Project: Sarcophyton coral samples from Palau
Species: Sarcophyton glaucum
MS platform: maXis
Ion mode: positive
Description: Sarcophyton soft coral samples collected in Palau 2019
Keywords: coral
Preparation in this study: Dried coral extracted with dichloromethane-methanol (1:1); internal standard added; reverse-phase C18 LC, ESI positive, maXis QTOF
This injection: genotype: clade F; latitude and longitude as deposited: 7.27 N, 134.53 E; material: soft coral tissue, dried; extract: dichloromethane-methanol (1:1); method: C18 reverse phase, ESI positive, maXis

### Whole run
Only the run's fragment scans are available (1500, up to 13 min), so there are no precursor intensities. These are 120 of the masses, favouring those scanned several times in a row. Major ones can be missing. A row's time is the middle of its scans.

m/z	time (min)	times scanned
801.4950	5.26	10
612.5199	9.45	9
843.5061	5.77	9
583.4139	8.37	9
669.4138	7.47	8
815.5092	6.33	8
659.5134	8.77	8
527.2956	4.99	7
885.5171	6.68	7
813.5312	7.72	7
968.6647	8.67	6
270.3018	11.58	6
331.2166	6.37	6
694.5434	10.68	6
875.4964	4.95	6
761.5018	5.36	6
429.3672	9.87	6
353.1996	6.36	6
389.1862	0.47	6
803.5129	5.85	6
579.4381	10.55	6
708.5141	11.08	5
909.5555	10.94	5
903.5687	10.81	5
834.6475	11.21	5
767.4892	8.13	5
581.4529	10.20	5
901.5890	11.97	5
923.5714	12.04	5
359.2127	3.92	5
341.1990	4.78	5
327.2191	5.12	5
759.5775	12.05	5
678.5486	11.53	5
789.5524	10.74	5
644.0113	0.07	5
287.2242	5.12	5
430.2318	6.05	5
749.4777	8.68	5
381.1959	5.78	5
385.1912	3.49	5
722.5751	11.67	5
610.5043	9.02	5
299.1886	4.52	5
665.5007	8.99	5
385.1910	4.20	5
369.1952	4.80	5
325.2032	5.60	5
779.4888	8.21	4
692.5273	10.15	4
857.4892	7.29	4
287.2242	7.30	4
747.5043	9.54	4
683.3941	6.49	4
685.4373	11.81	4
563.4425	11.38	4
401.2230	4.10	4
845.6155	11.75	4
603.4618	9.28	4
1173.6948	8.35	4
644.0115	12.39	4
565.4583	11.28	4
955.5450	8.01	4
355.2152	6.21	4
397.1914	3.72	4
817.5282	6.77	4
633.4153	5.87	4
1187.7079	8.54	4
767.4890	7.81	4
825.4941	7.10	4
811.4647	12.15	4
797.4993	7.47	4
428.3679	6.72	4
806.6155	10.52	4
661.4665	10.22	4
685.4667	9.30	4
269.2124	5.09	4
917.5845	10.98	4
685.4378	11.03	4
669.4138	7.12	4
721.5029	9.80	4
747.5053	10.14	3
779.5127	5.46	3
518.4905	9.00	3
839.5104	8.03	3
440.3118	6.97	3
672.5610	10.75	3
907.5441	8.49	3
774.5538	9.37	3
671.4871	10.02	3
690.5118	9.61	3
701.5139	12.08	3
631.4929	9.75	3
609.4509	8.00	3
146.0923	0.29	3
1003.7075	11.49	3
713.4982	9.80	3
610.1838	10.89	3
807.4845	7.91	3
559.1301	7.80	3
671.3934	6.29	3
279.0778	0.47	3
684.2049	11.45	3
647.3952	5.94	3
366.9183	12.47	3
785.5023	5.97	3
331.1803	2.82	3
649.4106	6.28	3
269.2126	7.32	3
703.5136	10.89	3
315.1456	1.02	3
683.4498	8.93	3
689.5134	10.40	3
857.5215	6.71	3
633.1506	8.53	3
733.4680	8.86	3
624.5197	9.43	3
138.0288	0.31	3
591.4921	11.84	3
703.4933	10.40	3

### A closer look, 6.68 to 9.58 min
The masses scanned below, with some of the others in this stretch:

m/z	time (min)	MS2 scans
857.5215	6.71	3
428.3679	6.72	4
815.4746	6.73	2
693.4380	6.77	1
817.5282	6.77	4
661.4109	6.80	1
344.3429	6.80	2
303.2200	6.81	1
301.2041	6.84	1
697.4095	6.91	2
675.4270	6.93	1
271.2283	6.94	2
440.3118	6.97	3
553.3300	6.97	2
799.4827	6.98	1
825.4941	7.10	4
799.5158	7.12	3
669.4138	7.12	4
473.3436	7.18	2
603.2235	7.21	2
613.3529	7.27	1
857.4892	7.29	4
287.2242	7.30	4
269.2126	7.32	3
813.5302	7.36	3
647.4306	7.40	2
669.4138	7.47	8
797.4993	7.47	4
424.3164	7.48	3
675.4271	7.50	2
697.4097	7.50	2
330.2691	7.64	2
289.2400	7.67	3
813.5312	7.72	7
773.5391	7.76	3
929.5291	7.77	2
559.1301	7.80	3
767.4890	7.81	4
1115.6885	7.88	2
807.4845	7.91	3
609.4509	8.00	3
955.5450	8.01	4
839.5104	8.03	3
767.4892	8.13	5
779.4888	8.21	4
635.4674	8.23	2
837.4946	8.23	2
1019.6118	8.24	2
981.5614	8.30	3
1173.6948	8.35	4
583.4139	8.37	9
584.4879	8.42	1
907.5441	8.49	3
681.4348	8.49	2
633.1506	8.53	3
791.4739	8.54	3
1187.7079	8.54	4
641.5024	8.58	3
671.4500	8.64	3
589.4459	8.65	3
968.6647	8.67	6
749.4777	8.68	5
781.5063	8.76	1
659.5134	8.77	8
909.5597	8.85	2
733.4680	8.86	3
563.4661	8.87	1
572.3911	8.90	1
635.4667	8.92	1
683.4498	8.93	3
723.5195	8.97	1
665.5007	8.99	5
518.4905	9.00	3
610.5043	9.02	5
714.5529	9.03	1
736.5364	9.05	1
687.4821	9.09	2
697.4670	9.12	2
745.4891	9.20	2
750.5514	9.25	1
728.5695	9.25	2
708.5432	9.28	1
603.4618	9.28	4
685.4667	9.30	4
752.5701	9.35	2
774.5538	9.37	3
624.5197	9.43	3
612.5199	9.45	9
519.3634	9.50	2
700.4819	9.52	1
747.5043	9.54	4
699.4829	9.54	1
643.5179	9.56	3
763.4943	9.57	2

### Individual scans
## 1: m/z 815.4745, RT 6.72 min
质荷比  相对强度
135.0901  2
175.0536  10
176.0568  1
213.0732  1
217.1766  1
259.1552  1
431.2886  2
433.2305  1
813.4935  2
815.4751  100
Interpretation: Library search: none. Formula: undetermined.

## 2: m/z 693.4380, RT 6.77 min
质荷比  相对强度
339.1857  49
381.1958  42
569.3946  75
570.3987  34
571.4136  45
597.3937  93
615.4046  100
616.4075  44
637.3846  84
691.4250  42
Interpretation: Ion formula probably C42H61O8+. This scan alone may not settle the call.

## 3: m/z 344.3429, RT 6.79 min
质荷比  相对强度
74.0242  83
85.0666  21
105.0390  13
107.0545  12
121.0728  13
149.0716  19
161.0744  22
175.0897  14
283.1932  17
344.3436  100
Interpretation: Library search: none. Formula: undetermined. Fragments with one fitting formula: 74.0242 C2H4NO2+.

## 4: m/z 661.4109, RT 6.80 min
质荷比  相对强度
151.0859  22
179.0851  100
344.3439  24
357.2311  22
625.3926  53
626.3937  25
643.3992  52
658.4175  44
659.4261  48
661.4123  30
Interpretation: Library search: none. Formula: undetermined. Mass differences fit H2O to 643.3992.

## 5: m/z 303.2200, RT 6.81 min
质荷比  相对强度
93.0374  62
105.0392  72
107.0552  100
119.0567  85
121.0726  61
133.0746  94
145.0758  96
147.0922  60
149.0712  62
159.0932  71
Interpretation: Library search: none. Formula: undetermined. Fragments with one fitting formula: 147.0922 C9H11N2+.

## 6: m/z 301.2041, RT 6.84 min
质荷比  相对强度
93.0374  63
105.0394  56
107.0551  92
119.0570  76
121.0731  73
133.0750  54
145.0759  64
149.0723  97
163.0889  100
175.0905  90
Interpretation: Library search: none. Formula: undetermined. Fragments with one fitting formula: 145.0759 C9H9N2+.

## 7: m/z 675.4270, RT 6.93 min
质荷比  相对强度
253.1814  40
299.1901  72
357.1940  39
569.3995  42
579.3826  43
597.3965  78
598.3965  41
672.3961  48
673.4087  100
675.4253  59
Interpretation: Ion formula probably C42H59O7+. This scan alone may not settle the call.

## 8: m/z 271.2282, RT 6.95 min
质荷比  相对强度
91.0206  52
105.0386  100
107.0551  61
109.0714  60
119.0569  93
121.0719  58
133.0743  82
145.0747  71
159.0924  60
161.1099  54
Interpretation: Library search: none. Formula: undetermined.

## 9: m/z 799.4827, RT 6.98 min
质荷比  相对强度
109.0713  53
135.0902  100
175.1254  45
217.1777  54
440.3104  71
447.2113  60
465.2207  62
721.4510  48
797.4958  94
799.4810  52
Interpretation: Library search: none. Formula: undetermined.

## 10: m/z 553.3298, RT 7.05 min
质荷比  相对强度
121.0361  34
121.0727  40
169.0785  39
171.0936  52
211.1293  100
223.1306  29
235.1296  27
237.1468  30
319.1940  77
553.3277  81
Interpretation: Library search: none. Formula: undetermined.

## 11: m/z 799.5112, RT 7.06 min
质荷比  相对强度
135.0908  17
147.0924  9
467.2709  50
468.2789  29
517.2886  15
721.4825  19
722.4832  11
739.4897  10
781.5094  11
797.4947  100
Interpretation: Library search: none. Formula: undetermined.

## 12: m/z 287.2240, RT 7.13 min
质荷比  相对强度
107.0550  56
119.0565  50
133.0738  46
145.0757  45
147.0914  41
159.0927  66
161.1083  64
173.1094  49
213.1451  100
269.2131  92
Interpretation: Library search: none. Formula: undetermined. Mass differences fit H2O to 269.2131. Fragments with one fitting formula: 147.0914 C9H11N2+, 145.0757 C9H9N2+.

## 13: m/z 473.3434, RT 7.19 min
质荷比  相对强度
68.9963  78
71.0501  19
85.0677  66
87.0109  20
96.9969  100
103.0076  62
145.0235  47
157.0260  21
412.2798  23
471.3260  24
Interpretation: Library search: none. Formula: undetermined.

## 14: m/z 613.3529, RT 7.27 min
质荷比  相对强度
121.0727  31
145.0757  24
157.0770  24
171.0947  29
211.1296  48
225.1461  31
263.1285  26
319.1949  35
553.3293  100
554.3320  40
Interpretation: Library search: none. Formula: undetermined. Mass differences fit C2H4O2 to 553.3293. Fragments with one fitting formula: 145.0757 C9H9N2+.

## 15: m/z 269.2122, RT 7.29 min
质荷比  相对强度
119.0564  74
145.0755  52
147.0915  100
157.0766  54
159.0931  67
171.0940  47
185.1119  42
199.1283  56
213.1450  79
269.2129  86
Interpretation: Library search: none. Formula: undetermined.

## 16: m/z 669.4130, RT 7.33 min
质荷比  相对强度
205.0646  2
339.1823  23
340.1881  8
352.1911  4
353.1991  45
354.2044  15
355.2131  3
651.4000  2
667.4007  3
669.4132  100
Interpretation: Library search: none. Candidate ion formulas, none certain: C38H57N2O8+ 0.25.

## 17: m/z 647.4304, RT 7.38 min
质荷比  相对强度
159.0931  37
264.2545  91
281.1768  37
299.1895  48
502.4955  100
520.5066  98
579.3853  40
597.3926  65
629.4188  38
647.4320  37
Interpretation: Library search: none. Formula: undetermined. Mass differences fit H2O to 629.4188.

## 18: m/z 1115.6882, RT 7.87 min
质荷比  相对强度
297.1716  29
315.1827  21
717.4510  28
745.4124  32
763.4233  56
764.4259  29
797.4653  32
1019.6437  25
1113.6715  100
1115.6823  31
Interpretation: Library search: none. Formula: undetermined.

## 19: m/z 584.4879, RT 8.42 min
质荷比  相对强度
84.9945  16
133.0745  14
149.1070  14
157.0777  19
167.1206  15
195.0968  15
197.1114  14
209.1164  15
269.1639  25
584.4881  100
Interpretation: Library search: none. Formula: undetermined. Fragments with one fitting formula: 149.1070 C9H13N2+.

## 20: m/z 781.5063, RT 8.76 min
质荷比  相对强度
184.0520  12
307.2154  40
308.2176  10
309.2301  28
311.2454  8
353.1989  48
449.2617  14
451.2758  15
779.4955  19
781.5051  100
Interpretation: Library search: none. Formula: undetermined.

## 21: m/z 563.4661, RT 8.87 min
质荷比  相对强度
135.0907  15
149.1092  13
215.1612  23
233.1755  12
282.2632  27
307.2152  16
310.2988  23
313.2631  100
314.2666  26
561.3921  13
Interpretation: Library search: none. Formula: undetermined.

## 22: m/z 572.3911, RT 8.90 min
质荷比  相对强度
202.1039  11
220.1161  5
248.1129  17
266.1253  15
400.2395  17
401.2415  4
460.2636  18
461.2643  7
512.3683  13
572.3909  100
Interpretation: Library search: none. Formula: undetermined. Mass differences fit C2H4O2 to 512.3683.

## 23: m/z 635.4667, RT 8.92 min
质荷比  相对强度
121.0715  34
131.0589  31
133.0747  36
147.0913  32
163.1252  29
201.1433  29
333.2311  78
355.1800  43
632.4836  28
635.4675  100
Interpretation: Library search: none. Formula: undetermined. Fragments with one fitting formula: 147.0913 C9H11N2+.

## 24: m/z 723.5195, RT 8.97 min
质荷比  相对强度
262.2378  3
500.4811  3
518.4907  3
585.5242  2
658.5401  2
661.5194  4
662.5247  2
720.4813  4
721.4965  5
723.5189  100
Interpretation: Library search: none. Formula: undetermined.

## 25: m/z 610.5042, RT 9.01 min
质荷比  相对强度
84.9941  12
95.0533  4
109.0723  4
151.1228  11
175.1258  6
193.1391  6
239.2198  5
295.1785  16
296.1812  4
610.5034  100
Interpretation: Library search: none. Formula: undetermined. Fragments with one fitting formula: 151.1228 C9H15N2+.

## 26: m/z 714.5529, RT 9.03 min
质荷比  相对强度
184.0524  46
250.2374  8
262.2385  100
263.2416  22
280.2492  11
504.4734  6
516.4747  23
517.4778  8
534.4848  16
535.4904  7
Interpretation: Probably HexCer 34:2;O3, C40H75NO9, as [M+H]+.
Peak formulas, by exact mass:
- 262.2385 C14H32NO3+
- 184.0524 C12H8O2+•

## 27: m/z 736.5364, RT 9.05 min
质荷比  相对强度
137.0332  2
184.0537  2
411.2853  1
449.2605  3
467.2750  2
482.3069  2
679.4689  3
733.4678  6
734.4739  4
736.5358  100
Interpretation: Appears at about the same time as scan 26, and together they fit one molecule, C40H75NO9, as [M+H]+ there and [M+Na]+ here. The ion is then C40H75NNaO9+.

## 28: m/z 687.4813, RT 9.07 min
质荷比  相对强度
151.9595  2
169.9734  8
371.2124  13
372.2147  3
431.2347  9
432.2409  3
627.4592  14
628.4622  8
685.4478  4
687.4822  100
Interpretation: Ion formula probably C39H68NaO8+.

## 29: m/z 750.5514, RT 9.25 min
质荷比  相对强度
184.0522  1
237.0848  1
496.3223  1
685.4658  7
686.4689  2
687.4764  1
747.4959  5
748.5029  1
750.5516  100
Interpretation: Ion formula probably C41H77NNaO9+. Another ion of the same compound would help confirm this.

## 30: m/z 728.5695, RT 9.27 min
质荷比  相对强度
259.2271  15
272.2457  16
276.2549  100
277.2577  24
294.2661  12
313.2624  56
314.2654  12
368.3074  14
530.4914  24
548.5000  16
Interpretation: Ion formula probably C41H78NO9+.

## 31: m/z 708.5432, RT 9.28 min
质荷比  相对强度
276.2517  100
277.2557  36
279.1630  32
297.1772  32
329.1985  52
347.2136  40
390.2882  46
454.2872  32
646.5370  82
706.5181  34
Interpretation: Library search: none. Formula: undetermined.

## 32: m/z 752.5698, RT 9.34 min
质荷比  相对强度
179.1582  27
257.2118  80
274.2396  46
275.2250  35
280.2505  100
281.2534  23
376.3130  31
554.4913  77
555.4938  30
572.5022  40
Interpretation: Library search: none. Formula: undetermined.

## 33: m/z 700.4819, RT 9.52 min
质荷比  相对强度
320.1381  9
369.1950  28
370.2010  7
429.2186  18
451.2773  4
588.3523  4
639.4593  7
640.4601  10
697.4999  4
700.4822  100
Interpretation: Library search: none. Formula: undetermined. Mass differences fit C2H4O2 to 640.4601.

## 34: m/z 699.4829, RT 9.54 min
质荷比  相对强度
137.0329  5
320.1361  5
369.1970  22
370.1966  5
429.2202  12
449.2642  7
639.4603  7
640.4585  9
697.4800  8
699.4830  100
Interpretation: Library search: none. Formula: undetermined. Mass differences fit C2H4O2 to 639.4603.

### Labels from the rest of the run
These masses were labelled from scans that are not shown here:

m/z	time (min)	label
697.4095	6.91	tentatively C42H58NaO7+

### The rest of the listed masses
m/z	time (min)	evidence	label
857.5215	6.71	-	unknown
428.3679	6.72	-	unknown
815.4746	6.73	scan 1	unknown
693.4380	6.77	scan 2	tentatively C42H61O8+
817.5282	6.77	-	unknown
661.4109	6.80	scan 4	unknown
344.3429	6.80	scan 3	unknown
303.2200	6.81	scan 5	unknown
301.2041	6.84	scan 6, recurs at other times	unknown (perhaps background, or a peak's tail)
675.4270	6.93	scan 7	tentatively C42H59O7+
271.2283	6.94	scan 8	unknown
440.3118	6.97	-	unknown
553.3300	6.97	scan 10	unknown
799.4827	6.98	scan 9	unknown
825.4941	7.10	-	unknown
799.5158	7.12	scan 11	unknown
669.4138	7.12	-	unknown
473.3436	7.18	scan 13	unknown
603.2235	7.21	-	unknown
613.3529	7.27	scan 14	unknown
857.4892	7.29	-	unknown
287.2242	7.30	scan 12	unknown
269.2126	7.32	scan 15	unknown
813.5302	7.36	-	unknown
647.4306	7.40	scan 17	unknown
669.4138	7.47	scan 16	unknown
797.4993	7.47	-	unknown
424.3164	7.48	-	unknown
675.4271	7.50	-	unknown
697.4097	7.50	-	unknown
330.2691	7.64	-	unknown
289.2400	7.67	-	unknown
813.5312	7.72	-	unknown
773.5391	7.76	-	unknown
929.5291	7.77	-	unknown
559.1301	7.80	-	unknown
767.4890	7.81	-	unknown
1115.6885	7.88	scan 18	unknown
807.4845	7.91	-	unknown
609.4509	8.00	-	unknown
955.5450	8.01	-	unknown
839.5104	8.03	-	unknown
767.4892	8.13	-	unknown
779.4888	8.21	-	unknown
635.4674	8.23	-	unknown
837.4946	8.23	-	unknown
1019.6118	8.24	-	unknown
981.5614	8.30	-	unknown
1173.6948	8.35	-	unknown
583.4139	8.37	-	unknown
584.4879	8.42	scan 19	unknown
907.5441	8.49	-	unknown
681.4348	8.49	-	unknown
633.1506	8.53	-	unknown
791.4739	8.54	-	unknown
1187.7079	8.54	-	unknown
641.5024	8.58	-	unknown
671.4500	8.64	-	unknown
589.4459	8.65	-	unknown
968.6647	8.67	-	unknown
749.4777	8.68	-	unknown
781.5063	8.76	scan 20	unknown
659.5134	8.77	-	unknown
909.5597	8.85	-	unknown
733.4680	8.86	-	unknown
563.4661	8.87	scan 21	unknown
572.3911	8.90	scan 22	unknown
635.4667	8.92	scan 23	unknown
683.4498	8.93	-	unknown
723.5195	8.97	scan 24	unknown
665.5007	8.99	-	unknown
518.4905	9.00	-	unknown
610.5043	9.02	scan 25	unknown
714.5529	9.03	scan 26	likely HexCer 34:2;O3, C40H75NO9 [M+H]+
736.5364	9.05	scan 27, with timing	probably [M+Na]+ of the molecule that gives 714.5529 (likely HexCer 34:2;O3)
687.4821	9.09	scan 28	tentatively C39H68NaO8+
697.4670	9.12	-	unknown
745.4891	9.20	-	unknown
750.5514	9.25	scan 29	tentatively C41H77NNaO9+
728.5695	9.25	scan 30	tentatively C41H78NO9+
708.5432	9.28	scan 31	unknown
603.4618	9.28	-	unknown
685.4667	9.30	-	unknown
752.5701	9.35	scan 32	unknown
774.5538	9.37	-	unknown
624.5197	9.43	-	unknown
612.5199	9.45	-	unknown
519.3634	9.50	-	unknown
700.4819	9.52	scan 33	unknown
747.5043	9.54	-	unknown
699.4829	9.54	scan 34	unknown
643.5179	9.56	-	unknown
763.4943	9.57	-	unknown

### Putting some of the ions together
- At 9.03 min, 2 masses probably come from one molecule, likely HexCer 34:2;O3 (C40H75NO9): 714.5529 [M+H]+ and 736.5364 [M+Na]+.